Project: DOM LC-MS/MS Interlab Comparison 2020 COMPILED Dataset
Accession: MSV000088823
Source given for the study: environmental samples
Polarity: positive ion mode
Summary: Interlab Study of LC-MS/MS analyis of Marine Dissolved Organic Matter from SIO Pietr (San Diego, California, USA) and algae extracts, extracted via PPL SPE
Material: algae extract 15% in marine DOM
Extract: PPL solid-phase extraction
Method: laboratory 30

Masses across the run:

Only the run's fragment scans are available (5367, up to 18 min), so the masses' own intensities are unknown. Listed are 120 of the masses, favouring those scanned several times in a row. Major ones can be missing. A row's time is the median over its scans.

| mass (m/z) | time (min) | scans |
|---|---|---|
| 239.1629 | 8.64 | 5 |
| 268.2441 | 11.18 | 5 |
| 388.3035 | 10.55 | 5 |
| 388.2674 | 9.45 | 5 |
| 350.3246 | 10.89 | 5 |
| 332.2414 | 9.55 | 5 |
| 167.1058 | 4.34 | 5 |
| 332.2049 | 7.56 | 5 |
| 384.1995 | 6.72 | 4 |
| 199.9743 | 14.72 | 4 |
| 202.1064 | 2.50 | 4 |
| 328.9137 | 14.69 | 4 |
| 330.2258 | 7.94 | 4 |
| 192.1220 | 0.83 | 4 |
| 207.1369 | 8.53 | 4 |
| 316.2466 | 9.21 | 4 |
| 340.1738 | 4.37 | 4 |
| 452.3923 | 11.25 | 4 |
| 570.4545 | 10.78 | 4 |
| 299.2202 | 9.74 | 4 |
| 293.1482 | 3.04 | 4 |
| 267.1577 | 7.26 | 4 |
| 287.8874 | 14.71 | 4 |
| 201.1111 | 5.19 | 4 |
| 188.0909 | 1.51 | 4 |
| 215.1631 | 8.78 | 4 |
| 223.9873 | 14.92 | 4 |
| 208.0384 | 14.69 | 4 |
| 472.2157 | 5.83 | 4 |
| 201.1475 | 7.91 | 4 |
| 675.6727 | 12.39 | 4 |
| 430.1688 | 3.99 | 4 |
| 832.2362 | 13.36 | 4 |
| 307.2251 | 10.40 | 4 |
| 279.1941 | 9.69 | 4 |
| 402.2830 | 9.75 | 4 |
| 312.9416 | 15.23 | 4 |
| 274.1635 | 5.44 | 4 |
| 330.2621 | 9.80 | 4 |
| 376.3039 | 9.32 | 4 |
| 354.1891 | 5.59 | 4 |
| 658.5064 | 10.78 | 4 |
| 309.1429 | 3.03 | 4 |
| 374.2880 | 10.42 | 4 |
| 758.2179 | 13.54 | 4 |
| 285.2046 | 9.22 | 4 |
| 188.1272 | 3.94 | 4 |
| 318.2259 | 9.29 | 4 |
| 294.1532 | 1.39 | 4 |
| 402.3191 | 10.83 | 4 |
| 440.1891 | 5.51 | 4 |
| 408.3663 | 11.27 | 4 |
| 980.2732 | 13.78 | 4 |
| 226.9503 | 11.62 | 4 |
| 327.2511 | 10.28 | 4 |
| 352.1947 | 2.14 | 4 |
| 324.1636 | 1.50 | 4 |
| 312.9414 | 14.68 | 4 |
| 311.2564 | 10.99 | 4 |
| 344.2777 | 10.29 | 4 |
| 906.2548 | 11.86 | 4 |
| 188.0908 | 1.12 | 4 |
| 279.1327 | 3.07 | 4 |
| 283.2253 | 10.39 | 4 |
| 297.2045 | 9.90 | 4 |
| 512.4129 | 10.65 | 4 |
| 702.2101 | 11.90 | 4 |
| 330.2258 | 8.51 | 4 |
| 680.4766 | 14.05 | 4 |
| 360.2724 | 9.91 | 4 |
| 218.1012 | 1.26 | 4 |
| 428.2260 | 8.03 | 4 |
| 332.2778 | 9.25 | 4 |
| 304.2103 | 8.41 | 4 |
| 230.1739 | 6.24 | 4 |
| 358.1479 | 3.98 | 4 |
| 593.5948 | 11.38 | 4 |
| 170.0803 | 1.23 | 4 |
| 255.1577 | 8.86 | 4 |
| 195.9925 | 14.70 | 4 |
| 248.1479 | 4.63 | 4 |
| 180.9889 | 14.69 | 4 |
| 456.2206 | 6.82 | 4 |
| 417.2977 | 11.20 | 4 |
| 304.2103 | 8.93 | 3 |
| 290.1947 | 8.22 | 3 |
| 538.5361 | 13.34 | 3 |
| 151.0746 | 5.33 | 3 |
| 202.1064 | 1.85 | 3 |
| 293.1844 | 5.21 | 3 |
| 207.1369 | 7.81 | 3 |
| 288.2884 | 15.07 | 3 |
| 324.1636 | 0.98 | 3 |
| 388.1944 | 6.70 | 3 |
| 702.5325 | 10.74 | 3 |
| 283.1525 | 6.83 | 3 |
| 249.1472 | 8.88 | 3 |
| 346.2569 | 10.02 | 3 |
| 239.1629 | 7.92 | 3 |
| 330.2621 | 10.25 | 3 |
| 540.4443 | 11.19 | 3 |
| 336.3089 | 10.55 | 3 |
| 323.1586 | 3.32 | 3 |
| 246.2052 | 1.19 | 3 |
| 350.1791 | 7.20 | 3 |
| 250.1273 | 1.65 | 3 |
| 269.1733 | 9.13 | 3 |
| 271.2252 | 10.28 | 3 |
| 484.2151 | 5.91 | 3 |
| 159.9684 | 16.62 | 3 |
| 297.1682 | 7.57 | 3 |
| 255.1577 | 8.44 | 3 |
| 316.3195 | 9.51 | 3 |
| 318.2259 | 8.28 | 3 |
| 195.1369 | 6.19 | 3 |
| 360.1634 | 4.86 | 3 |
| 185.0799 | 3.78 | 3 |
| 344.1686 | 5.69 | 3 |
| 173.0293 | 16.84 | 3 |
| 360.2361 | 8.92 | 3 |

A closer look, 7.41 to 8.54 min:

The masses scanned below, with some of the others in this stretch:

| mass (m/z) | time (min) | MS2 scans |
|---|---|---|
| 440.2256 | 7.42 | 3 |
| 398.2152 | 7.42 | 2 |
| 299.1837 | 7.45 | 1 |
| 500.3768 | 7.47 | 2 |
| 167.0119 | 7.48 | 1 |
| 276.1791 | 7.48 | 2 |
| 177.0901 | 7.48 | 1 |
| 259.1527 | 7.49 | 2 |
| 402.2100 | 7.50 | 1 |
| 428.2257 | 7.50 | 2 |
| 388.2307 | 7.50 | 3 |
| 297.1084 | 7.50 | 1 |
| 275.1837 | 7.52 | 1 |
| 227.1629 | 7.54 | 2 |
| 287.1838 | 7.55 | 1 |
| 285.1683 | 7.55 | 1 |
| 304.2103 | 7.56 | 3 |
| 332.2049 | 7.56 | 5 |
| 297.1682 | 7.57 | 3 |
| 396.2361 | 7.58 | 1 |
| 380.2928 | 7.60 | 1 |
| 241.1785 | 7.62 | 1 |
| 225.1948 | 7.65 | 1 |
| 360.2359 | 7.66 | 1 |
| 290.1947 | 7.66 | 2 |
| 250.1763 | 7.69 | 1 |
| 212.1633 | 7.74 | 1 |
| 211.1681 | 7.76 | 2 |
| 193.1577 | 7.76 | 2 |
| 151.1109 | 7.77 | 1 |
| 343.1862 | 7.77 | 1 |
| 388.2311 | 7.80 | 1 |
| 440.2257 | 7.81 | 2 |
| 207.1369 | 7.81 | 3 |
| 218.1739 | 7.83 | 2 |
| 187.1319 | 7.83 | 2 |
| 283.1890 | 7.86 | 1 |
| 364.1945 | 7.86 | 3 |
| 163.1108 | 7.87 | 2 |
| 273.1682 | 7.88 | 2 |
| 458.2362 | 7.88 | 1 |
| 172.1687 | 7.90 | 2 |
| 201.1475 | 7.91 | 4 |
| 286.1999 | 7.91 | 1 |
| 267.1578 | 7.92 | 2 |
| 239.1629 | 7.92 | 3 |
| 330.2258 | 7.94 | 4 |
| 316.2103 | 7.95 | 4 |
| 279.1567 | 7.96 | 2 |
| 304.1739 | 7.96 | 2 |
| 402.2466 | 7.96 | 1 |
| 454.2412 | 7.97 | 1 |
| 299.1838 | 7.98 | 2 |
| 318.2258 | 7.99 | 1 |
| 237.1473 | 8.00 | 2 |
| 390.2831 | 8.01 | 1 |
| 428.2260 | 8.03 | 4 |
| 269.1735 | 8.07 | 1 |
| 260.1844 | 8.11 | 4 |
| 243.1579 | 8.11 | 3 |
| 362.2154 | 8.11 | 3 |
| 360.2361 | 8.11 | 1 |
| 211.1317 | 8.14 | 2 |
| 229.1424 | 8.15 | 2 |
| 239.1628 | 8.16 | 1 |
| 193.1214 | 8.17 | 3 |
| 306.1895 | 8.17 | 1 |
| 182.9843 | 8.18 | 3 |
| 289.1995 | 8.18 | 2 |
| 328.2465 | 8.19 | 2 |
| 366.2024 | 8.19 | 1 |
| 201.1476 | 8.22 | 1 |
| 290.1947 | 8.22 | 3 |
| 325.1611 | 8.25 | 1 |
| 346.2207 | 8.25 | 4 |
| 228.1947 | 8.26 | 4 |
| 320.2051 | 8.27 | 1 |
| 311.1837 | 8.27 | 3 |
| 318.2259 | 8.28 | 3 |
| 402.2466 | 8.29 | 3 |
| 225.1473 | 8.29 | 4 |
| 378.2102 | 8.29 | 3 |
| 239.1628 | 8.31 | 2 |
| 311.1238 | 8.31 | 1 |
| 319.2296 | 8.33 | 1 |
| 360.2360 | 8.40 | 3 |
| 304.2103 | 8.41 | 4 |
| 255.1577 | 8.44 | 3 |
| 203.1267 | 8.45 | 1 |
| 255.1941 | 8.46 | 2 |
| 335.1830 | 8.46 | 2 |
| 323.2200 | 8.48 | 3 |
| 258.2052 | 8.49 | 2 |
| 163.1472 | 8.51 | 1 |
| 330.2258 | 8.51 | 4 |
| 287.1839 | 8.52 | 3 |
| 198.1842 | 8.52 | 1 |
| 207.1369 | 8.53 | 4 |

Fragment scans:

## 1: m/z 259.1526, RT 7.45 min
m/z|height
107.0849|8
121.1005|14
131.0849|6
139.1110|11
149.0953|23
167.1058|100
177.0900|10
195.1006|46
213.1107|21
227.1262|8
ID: [M+H]+ of C13H22O5; a weak lead is dimethyl 4-oxoundecanedioate, COC(=O)CCCCCCC(=O)CCC(=O)OC or something close to it. Confidence 0.51.
Peak formulas, by exact mass: 107.0849: C8H11+; 121.1005: C9H13+; 131.0849: C10H11+; 139.1110: C9H15O+; 149.0953: C10H13O+; 167.1058: C10H15O2+; 177.0900: C11H13O2+; 195.1006: C11H15O3+; 213.1107: C11H17O4+; 227.1262: C12H19O4+

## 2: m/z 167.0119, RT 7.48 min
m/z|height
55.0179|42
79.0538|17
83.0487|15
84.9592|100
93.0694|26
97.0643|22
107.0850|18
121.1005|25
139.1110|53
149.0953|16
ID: Probably not a sample metabolite as such: calcium adduct ion, CaC5H7N2O2+. This scan alone may not settle the call. Confidence 0.74.

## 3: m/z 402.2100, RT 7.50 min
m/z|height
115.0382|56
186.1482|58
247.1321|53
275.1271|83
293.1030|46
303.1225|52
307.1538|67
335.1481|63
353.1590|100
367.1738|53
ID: The ion is C19H32NO8+. Confidence 0.99.
Peak formulas, by exact mass: 115.0382: C5H7O3+; 186.1482: C10H20NO2+; 275.1271: C16H19O4+; 367.1738: C19H27O7+

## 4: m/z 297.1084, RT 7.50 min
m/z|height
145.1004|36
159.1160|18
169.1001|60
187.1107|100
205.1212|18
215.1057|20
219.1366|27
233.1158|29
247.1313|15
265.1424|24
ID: Elutes with scan 1, and the two masses fit one molecule, C13H22O5, as [M+H]+ there and [M+K]+ here. The ion is then C13H22KO5+.

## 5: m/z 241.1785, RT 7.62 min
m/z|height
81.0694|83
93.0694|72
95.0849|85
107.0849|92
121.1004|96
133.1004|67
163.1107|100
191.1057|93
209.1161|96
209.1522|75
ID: Ion C14H25O3+, likely [M+H]+ of C14H24O3; structure open. Confidence 0.83.
Peak formulas, by exact mass: 81.0694: C6H9+; 93.0694: C7H9+; 95.0849: C7H11+; 107.0849: C8H11+; 121.1004: C9H13+; 163.1107: C11H15O+; 209.1522: C13H21O2+

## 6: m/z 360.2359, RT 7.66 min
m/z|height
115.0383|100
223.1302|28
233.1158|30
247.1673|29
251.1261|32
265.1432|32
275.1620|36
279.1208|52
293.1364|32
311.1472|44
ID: Ion C18H34NO6+, likely [M+NH4]+ of C18H30O6; structure open. This scan alone may not settle the call. Confidence 0.89.
Peak formulas, by exact mass: 115.0383: C5H7O3+; 247.1673: C16H23O2+; 275.1620: C17H23O3+

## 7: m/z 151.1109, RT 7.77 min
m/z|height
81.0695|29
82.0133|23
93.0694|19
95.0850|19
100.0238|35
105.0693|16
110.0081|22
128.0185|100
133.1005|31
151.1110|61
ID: The ion is C10H15O+. Much of the strong signal is not assigned to this ion.

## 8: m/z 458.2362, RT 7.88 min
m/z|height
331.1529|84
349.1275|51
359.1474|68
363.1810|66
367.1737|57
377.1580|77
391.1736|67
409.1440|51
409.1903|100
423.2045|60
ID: The ion is C22H36NO9+. This ion alone may not settle the call. Confidence 0.90.
Peak formulas, by exact mass: 331.1529: C19H23O5+; 359.1474: C20H23O6+; 367.1737: C19H27O7+; 377.1580: C20H25O7+; 391.1736: C21H27O7+

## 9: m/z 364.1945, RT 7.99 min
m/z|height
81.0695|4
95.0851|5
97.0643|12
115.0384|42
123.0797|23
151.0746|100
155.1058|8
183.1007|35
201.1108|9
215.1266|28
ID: Ion C16H30NO8+, likely [M+NH4]+ of C16H26O8; structure open. Confidence 0.90.
Peak formulas, by exact mass: 95.0851: C7H11+; 97.0643: C6H9O+; 115.0384: C5H7O3+; 123.0797: C8H11O+; 151.0746: C9H11O2+; 155.1058: C9H15O2+; 183.1007: C10H15O3+; 201.1108: C10H17O4+; 215.1266: C11H19O4+

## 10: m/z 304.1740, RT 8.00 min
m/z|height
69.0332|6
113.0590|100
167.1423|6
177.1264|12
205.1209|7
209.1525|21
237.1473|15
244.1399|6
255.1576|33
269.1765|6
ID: Ion formula probably C14H26NO6+. This scan alone may not settle the call. Confidence 0.79.
Peak formulas, by exact mass: 69.0332: C4H5O+; 113.0590: C6H9O2+; 167.1423: C11H19O+; 177.1264: C12H17O+; 205.1209: C13H17O2+; 209.1525: C13H21O2+

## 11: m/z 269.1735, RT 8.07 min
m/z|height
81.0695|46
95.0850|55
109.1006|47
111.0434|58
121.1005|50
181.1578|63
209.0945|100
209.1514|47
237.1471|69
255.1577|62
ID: The ion is C15H25O4+. Confidence 0.99.
Peak formulas, by exact mass: 81.0695: C6H9+; 95.0850: C7H11+; 109.1006: C8H13+; 111.0434: C6H7O2+; 121.1005: C9H13+; 181.1578: C12H21O+; 237.1471: C14H21O3+; 255.1577: C14H23O4+

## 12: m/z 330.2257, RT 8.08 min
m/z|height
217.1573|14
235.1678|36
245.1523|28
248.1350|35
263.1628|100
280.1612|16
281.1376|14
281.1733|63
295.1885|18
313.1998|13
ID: Ion C17H32NO5+, likely [M+NH4]+ of C17H28O5; structure open. Confidence 0.97.
Peak formulas, by exact mass: 217.1573: C15H21O+; 235.1678: C15H23O2+; 245.1523: C16H21O2+; 263.1628: C16H23O3+; 281.1733: C16H25O4+; 295.1885: C17H27O4+; 313.1998: C17H29O5+

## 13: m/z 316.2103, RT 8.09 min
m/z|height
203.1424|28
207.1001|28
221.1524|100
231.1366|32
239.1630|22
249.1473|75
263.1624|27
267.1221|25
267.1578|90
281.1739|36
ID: Ion C16H30NO5+, likely [M+NH4]+ of C16H26O5; structure open. Confidence 0.99.
Peak formulas, by exact mass: 203.1424: C14H19O+; 221.1524: C14H21O2+; 231.1366: C15H19O2+; 239.1630: C14H23O3+; 249.1473: C15H21O3+; 263.1624: C16H23O3+; 267.1578: C15H23O4+; 281.1739: C16H25O4+

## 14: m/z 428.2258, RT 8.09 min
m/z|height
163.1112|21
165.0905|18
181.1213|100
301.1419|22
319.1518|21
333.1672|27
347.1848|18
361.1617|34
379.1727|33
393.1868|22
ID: Ion C21H34NO8+, likely [M+NH4]+ of C21H30O8; structure open. Confidence 0.95.
Peak formulas, by exact mass: 163.1112: C11H15O+; 165.0905: C10H13O2+; 181.1213: C11H17O2+; 301.1419: C18H21O4+; 319.1518: C18H23O5+; 333.1672: C19H25O5+; 361.1617: C20H25O6+; 379.1727: C20H27O7+

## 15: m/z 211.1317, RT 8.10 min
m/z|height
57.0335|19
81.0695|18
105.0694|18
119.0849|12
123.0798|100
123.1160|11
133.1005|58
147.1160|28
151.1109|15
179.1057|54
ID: Ion C12H19O3+, likely [M+H]+ of C12H18O3; structure open. Confidence 0.84.
Peak formulas, by exact mass: 57.0335: C3H5O+; 81.0695: C6H9+; 105.0694: C8H9+; 119.0849: C9H11+; 123.0798: C8H11O+; 123.1160: C9H15+; 133.1005: C10H13+; 147.1160: C11H15+; 151.1109: C10H15O+; 179.1057: C11H15O2+

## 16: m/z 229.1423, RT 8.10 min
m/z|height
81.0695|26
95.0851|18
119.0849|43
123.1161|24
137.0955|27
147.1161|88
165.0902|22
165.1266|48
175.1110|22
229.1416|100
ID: [M+H]+ of C12H20O4. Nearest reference: FA 12:2;O2; the fit is partial.
Peak formulas, by exact mass: 81.0695: C6H9+; 95.0851: C7H11+; 119.0849: C9H11+; 123.1161: C9H15+; 147.1161: C11H15+; 165.1266: C11H17O+; 175.1110: C12H15O+; 229.1416: C12H21O4+ (precursor)

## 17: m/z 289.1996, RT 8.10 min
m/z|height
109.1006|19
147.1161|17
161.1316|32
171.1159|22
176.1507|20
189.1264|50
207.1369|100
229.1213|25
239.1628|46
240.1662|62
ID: Ion C15H29O5+, likely [M+H]+ of C15H28O5; structure open. Confidence 0.94.
Peak formulas, by exact mass: 109.1006: C8H13+; 147.1161: C11H15+; 161.1316: C12H17+; 171.1159: C13H15+; 189.1264: C13H17O+; 207.1369: C13H19O2+; 239.1628: C14H23O3+

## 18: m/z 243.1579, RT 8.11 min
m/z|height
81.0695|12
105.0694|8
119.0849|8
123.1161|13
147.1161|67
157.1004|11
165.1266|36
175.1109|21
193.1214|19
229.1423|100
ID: The ion is C13H23O4+. Confidence 1.00.
Peak formulas, by exact mass: 81.0695: C6H9+; 105.0694: C8H9+; 119.0849: C9H11+; 123.1161: C9H15+; 147.1161: C11H15+; 157.1004: C12H13+; 165.1266: C11H17O+; 175.1109: C12H15O+; 193.1214: C12H17O2+; 229.1423: C12H21O4+

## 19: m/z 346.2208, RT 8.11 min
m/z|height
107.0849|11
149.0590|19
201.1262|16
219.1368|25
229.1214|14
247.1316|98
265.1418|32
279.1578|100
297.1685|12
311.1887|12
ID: Ion C17H32NO6+, likely [M+NH4]+ of C17H28O6; structure open. Confidence 0.96.
Peak formulas, by exact mass: 107.0849: C8H11+; 149.0590: C9H9O2+; 201.1262: C14H17O+; 219.1368: C14H19O2+; 229.1214: C15H17O2+; 247.1316: C15H19O3+; 265.1418: C15H21O4+; 279.1578: C16H23O4+; 297.1685: C16H25O5+

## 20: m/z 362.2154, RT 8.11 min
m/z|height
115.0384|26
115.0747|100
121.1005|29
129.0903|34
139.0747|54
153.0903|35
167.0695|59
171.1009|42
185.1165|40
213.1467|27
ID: Ion C17H32NO7+, likely [M+NH4]+ of C17H28O7; structure open. Confidence 0.90.
Peak formulas, by exact mass: 115.0384: C5H7O3+; 115.0747: C6H11O2+; 121.1005: C9H13+; 129.0903: C7H13O2+; 139.0747: C8H11O2+; 153.0903: C9H13O2+; 167.0695: C9H11O3+; 171.1009: C9H15O3+; 185.1165: C10H17O3+; 213.1467: C12H21O3+

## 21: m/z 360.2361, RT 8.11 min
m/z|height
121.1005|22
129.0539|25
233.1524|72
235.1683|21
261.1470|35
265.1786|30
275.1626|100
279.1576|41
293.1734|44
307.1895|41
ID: Ion C18H34NO6+, likely [M+NH4]+ of C18H30O6; structure open. Confidence 0.99.
Peak formulas, by exact mass: 121.1005: C9H13+; 129.0539: C6H9O3+; 233.1524: C15H21O2+; 235.1683: C15H23O2+; 261.1470: C16H21O3+; 265.1786: C16H25O3+; 275.1626: C17H23O3+; 279.1576: C16H23O4+; 293.1734: C17H25O4+; 307.1895: C18H27O4+

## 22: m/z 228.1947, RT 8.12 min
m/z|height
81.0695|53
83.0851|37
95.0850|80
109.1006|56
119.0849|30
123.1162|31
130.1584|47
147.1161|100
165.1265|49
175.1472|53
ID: The ion is C13H26NO2+. Confidence 1.00.
Peak formulas, by exact mass: 81.0695: C6H9+; 83.0851: C6H11+; 95.0850: C7H11+; 109.1006: C8H13+; 119.0849: C9H11+; 123.1162: C9H15+; 147.1161: C11H15+; 165.1265: C11H17O+; 175.1472: C13H19+

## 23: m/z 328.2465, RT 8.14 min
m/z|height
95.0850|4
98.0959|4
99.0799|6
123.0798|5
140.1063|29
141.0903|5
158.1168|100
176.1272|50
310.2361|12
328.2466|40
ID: [M+H]+ of C18H33NO4; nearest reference C(C)(C)CC1NC(=O)CCCCCCCC(C)OC(=O)CC1O, or a close isomer.
Peak formulas, by exact mass: 123.0798: C8H11O+; 140.1063: C8H14NO+; 158.1168: C8H16NO2+; 176.1272: C8H18NO3+; 310.2361: C18H32NO3+; 328.2466: C18H34NO4+ (precursor)

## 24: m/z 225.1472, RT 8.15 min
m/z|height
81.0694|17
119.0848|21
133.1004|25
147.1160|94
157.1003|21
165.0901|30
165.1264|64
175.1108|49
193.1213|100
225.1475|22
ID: The ion is C13H21O3+. Confidence 1.00.
Peak formulas, by exact mass: 81.0694: C6H9+; 119.0848: C9H11+; 133.1004: C10H13+; 147.1160: C11H15+; 157.1003: C12H13+; 165.0901: C10H13O2+; 165.1264: C11H17O+; 175.1108: C12H15O+; 193.1213: C12H17O2+; 225.1475: C13H21O3+ (precursor)

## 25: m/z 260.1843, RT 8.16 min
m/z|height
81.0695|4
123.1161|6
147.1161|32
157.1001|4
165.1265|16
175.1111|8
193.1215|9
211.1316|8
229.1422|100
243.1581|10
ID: The ion is C13H26NO4+. Confidence 1.00.
Peak formulas, by exact mass: 123.1161: C9H15+; 147.1161: C11H15+; 157.1001: C12H13+; 165.1265: C11H17O+; 175.1111: C12H15O+; 193.1215: C12H17O2+; 211.1316: C12H19O3+; 229.1422: C12H21O4+; 243.1581: C13H23O4+

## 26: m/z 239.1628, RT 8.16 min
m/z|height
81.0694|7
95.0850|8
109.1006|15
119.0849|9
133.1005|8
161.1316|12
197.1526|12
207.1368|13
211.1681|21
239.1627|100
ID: The ion is C14H23O3+. Confidence 1.00.
Peak formulas, by exact mass: 81.0694: C6H9+; 95.0850: C7H11+; 109.1006: C8H13+; 119.0849: C9H11+; 133.1005: C10H13+; 161.1316: C12H17+; 197.1526: C12H21O2+; 207.1368: C13H19O2+; 211.1681: C13H23O2+; 239.1627: C14H23O3+ (precursor)

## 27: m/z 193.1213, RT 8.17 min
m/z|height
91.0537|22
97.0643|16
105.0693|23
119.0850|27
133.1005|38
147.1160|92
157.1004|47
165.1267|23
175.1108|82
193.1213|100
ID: The ion is C12H17O2+. Confidence 1.00.
Peak formulas, by exact mass: 91.0537: C7H7+; 97.0643: C6H9O+; 105.0693: C8H9+; 119.0850: C9H11+; 133.1005: C10H13+; 147.1160: C11H15+; 157.1004: C12H13+; 165.1267: C11H17O+; 175.1108: C12H15O+; 193.1213: C12H17O2+ (precursor)

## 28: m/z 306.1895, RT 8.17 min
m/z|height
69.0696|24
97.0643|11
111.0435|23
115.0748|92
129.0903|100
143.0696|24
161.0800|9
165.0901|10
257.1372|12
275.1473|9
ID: The ion is C14H28NO6+. Confidence 1.00.
Peak formulas, by exact mass: 69.0696: C5H9+; 97.0643: C6H9O+; 111.0435: C6H7O2+; 115.0748: C6H11O2+; 129.0903: C7H13O2+; 143.0696: C7H11O3+; 161.0800: C7H13O4+; 165.0901: C10H13O2+; 257.1372: C13H21O5+; 275.1473: C13H23O6+

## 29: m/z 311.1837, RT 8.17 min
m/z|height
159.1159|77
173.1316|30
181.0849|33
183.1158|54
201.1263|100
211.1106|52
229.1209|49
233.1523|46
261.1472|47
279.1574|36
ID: The ion is C17H27O5+. Confidence 1.00.
Peak formulas, by exact mass: 159.1159: C12H15+; 173.1316: C13H17+; 181.0849: C10H13O3+; 183.1158: C14H15+; 201.1263: C14H17O+; 211.1106: C15H15O+; 229.1209: C15H17O2+; 233.1523: C15H21O2+; 261.1472: C16H21O3+; 279.1574: C16H23O4+

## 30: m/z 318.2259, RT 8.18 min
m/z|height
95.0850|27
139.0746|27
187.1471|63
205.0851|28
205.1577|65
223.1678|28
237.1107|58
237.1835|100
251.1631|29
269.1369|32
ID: Ion C16H32NO5+, likely [M+NH4]+ of C16H28O5; structure open. Confidence 0.95.
Peak formulas, by exact mass: 95.0850: C7H11+; 139.0746: C8H11O2+; 187.1471: C14H19+; 205.1577: C14H21O+; 223.1678: C14H23O2+; 237.1835: C15H25O2+; 251.1631: C15H23O3+

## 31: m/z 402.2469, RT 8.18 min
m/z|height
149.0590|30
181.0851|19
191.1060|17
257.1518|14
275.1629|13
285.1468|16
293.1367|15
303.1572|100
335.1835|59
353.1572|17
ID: Ion C20H36NO7+, likely [M+NH4]+ of C20H32O7; structure open. Confidence 0.94.
Peak formulas, by exact mass: 149.0590: C9H9O2+; 181.0851: C10H13O3+; 191.1060: C12H15O2+; 257.1518: C17H21O2+; 275.1629: C17H23O3+; 285.1468: C18H21O3+; 303.1572: C18H23O4+; 335.1835: C19H27O5+

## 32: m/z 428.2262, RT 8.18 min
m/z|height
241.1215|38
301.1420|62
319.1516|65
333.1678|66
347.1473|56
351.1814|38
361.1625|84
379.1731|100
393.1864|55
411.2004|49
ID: Ion C21H34NO8+, likely [M+NH4]+ of C21H30O8; structure open. Confidence 0.94.
Peak formulas, by exact mass: 301.1420: C18H21O4+; 319.1516: C18H23O5+; 333.1678: C19H25O5+; 347.1473: C19H23O6+; 361.1625: C20H25O6+; 379.1731: C20H27O7+

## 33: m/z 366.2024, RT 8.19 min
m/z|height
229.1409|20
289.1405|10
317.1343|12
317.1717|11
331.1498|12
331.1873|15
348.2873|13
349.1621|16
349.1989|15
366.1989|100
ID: Appears at about the same time as scan 23, and together they fit one molecule, C18H33NO4, as [M+H]+ there and [M+K]+ here. Going by this scan only: Unknown.

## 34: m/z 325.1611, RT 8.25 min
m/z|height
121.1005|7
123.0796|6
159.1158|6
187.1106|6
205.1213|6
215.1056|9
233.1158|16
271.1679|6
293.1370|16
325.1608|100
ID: Ion formula probably C15H26NaO6+. This ion alone may not settle the call. Confidence 0.62.
Peak formulas, by exact mass: 121.1005: C9H13+; 123.0796: C8H11O+; 159.1158: C12H15+; 187.1106: C13H15O+; 205.1213: C13H17O2+; 215.1056: C14H15O2+; 233.1158: C14H17O3+; 325.1608: C15H26NaO6+ (precursor)

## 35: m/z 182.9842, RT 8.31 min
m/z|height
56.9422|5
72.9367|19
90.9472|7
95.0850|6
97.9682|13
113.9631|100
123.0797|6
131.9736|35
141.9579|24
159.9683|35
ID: Likely inorganic or metal-containing ion. Confidence 0.80.

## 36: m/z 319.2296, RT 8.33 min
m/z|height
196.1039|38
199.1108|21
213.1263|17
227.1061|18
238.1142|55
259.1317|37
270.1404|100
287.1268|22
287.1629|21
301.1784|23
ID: Ion formula probably C16H32NO5+. What was isolated is the M+1 isotope of that ion.

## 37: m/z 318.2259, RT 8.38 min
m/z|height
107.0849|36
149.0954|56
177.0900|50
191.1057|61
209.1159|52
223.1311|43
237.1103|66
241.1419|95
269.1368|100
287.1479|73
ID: Ion C16H32NO5+, likely [M+NH4]+ of C16H28O5; structure open. This scan alone may not settle the call. Confidence 0.90.
Peak formulas, by exact mass: 107.0849: C8H11+; 149.0954: C10H13O+; 223.1311: C13H19O3+; 241.1419: C13H21O4+

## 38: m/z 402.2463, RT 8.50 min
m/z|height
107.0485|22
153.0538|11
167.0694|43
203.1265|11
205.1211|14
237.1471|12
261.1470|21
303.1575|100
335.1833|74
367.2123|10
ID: Ion C20H36NO7+, likely [M+NH4]+ of C20H32O7; structure open. Confidence 0.97.
Peak formulas, by exact mass: 107.0485: C7H7O+; 153.0538: C8H9O3+; 167.0694: C9H11O3+; 203.1265: C10H19O4+; 205.1211: C13H17O2+; 237.1471: C14H21O3+; 303.1575: C18H23O4+; 335.1833: C19H27O5+

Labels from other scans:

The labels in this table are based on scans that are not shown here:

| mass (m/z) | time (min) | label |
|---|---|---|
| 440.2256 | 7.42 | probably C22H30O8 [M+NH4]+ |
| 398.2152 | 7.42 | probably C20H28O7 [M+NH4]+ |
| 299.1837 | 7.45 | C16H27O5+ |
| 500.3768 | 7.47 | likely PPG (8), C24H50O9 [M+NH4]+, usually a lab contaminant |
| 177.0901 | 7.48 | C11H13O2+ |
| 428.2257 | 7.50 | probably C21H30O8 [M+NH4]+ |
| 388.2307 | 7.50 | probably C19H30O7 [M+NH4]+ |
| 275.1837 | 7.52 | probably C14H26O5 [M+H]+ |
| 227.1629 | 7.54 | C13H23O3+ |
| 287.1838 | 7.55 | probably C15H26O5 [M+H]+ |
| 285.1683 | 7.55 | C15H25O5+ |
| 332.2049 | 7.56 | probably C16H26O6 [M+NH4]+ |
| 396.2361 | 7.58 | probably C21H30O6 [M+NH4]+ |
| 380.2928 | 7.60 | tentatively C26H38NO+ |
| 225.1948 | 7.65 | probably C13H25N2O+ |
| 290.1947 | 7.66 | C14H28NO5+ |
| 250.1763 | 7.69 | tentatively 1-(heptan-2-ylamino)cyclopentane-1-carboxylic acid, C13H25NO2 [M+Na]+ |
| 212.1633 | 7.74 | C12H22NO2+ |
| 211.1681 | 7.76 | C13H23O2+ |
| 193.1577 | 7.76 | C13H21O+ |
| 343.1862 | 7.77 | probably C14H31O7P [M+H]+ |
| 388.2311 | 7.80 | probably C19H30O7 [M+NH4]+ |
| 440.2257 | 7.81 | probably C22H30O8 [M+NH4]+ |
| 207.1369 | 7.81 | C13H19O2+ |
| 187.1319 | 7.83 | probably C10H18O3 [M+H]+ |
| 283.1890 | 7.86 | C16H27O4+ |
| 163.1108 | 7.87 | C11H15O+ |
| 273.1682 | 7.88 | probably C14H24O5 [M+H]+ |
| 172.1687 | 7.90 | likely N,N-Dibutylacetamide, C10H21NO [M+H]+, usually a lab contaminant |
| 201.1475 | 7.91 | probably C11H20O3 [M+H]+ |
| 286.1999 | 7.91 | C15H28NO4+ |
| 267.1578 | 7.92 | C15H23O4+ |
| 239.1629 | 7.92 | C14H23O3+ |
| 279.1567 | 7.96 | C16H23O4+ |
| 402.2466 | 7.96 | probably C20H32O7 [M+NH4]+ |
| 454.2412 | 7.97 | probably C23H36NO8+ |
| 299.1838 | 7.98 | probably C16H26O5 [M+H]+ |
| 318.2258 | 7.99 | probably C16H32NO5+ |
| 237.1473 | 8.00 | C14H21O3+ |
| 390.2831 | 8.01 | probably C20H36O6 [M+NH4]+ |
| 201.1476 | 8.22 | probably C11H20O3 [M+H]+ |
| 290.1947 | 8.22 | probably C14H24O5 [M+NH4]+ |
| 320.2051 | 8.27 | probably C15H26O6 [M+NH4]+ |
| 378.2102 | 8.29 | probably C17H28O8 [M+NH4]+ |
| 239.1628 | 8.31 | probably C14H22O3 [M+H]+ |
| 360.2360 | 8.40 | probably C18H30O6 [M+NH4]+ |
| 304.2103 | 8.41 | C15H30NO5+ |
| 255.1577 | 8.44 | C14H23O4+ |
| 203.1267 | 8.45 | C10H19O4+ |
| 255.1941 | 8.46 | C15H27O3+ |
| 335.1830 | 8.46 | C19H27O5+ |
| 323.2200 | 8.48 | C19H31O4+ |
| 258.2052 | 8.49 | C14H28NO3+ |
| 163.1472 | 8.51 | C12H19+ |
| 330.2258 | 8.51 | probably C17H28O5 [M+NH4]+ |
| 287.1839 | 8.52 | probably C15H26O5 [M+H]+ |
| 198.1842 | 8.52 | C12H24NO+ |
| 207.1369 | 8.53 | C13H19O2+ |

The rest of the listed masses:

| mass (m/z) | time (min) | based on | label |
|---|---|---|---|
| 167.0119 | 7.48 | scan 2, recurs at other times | probably a calcium adduct ion (perhaps background, or a peak's tail) |
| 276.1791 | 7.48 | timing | probably [M+NH4]+ of the molecule that gives 259.1527 (tentatively dimethyl 4-oxoundecanedioate or an isomer) |
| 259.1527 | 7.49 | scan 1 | tentatively dimethyl 4-oxoundecanedioate or an isomer, C13H22O5 [M+H]+ |
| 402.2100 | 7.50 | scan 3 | C19H32NO8+ |
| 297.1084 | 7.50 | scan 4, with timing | probably [M+K]+ of the molecule that gives 259.1527 (tentatively dimethyl 4-oxoundecanedioate or an isomer) |
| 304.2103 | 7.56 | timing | probably [M+NH4]+ of the molecule that gives 287.1838 (C15H26O5) |
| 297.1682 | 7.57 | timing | probably [M+H-H2O]+ of the molecule that gives 332.2049 (C16H26O6) |
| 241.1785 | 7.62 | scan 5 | probably C14H24O3 [M+H]+ |
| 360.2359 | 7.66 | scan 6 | probably C18H30O6 [M+NH4]+ |
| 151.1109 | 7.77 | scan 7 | probably C10H15O+ (the spectrum may be mixed) |
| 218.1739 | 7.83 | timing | probably [M+NH4]+ of the molecule that gives 201.1475 (C11H20O3) |
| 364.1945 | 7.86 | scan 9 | probably C16H26O8 [M+NH4]+ |
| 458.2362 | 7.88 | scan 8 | probably C22H36NO9+ |
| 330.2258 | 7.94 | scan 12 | probably C17H28O5 [M+NH4]+ |
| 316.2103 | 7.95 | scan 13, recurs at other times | probably C16H26O5 [M+NH4]+ (perhaps background, or a peak's tail) |
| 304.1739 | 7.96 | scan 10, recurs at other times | tentatively C14H26NO6+ (perhaps background, or a peak's tail) |
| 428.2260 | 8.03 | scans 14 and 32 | probably C21H30O8 [M+NH4]+ |
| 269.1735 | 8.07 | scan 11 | C15H25O4+ |
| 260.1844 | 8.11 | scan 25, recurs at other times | C13H26NO4+ (perhaps background, or a peak's tail) |
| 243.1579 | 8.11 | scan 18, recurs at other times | C13H23O4+ (perhaps background, or a peak's tail) |
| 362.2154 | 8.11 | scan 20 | probably C17H28O7 [M+NH4]+ |
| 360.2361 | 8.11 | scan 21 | probably C18H30O6 [M+NH4]+ |
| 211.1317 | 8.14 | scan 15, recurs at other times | probably C12H18O3 [M+H]+ (perhaps background, or a peak's tail) |
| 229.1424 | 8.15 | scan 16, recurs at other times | tentatively FA 12:2;O2 or an isomer, C12H20O4 [M+H]+ (perhaps background, or a peak's tail) |
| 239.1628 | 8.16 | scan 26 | C14H23O3+ |
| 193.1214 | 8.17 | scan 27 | C12H17O2+ |
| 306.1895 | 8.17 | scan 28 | C14H28NO6+ |
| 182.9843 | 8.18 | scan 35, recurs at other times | probably an inorganic or metal-containing ion (perhaps background, or a peak's tail) |
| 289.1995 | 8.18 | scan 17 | probably C15H28O5 [M+H]+ |
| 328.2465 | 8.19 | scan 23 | tentatively CC(C)CC1NC(=O)CCCCCCCC(C)OC(=O)CC1O or an isomer, C18H33NO4 [M+H]+ |
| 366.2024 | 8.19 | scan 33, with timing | probably [M+K]+ of the molecule that gives 328.2465 (tentatively CC(C)CC1NC(=O)CCCCCCCC(C)OC(=O)CC1O or an isomer) |
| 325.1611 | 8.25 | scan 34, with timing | probably [M+Na]+ of the molecule that gives 320.2051 (C15H26O6) |
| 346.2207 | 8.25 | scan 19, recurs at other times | probably C17H28O6 [M+NH4]+ (perhaps background, or a peak's tail) |
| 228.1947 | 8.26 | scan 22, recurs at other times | C13H26NO2+ (perhaps background, or a peak's tail) |
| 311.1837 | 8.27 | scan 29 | C17H27O5+ |
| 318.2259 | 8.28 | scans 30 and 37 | probably C16H28O5 [M+NH4]+ |
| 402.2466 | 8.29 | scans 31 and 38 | probably C20H32O7 [M+NH4]+ |
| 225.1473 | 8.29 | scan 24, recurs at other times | C13H21O3+ (perhaps background, or a peak's tail) |
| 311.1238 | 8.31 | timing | probably [M+K]+ of the molecule that gives 290.1947 (C14H24O5) |
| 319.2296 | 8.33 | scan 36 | perhaps an isotope peak of C16H32NO5+ |

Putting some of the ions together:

- At 7.49 min, 3 masses probably come from one molecule, tentatively dimethyl 4-oxoundecanedioate or an isomer (C13H22O5): 259.1527 [M+H]+, 276.1791 [M+NH4]+ and 297.1084 [M+K]+.
- At 7.55 min, 2 masses probably come from one molecule, C15H26O5: 287.1838 [M+H]+ and 304.2103 [M+NH4]+.
- At 7.56 min, 2 masses probably come from one molecule, C16H26O6: 332.2049 [M+NH4]+ and 297.1682 [M+H-H2O]+.
- At 7.91 min, 2 masses probably come from one molecule, C11H20O3: 201.1475 [M+H]+ and 218.1739 [M+NH4]+.
- At 8.19 min, 2 masses probably come from one molecule, tentatively CC(C)CC1NC(=O)CCCCCCCC(C)OC(=O)CC1O or an isomer (C18H33NO4): 328.2465 [M+H]+ and 366.2024 [M+K]+.
- At 8.22 min, 2 masses probably come from one molecule, C14H24O5: 290.1947 [M+NH4]+ and 311.1238 [M+K]+.
- At 8.27 min, 2 masses probably come from one molecule, C15H26O6: 320.2051 [M+NH4]+ and 325.1611 [M+Na]+.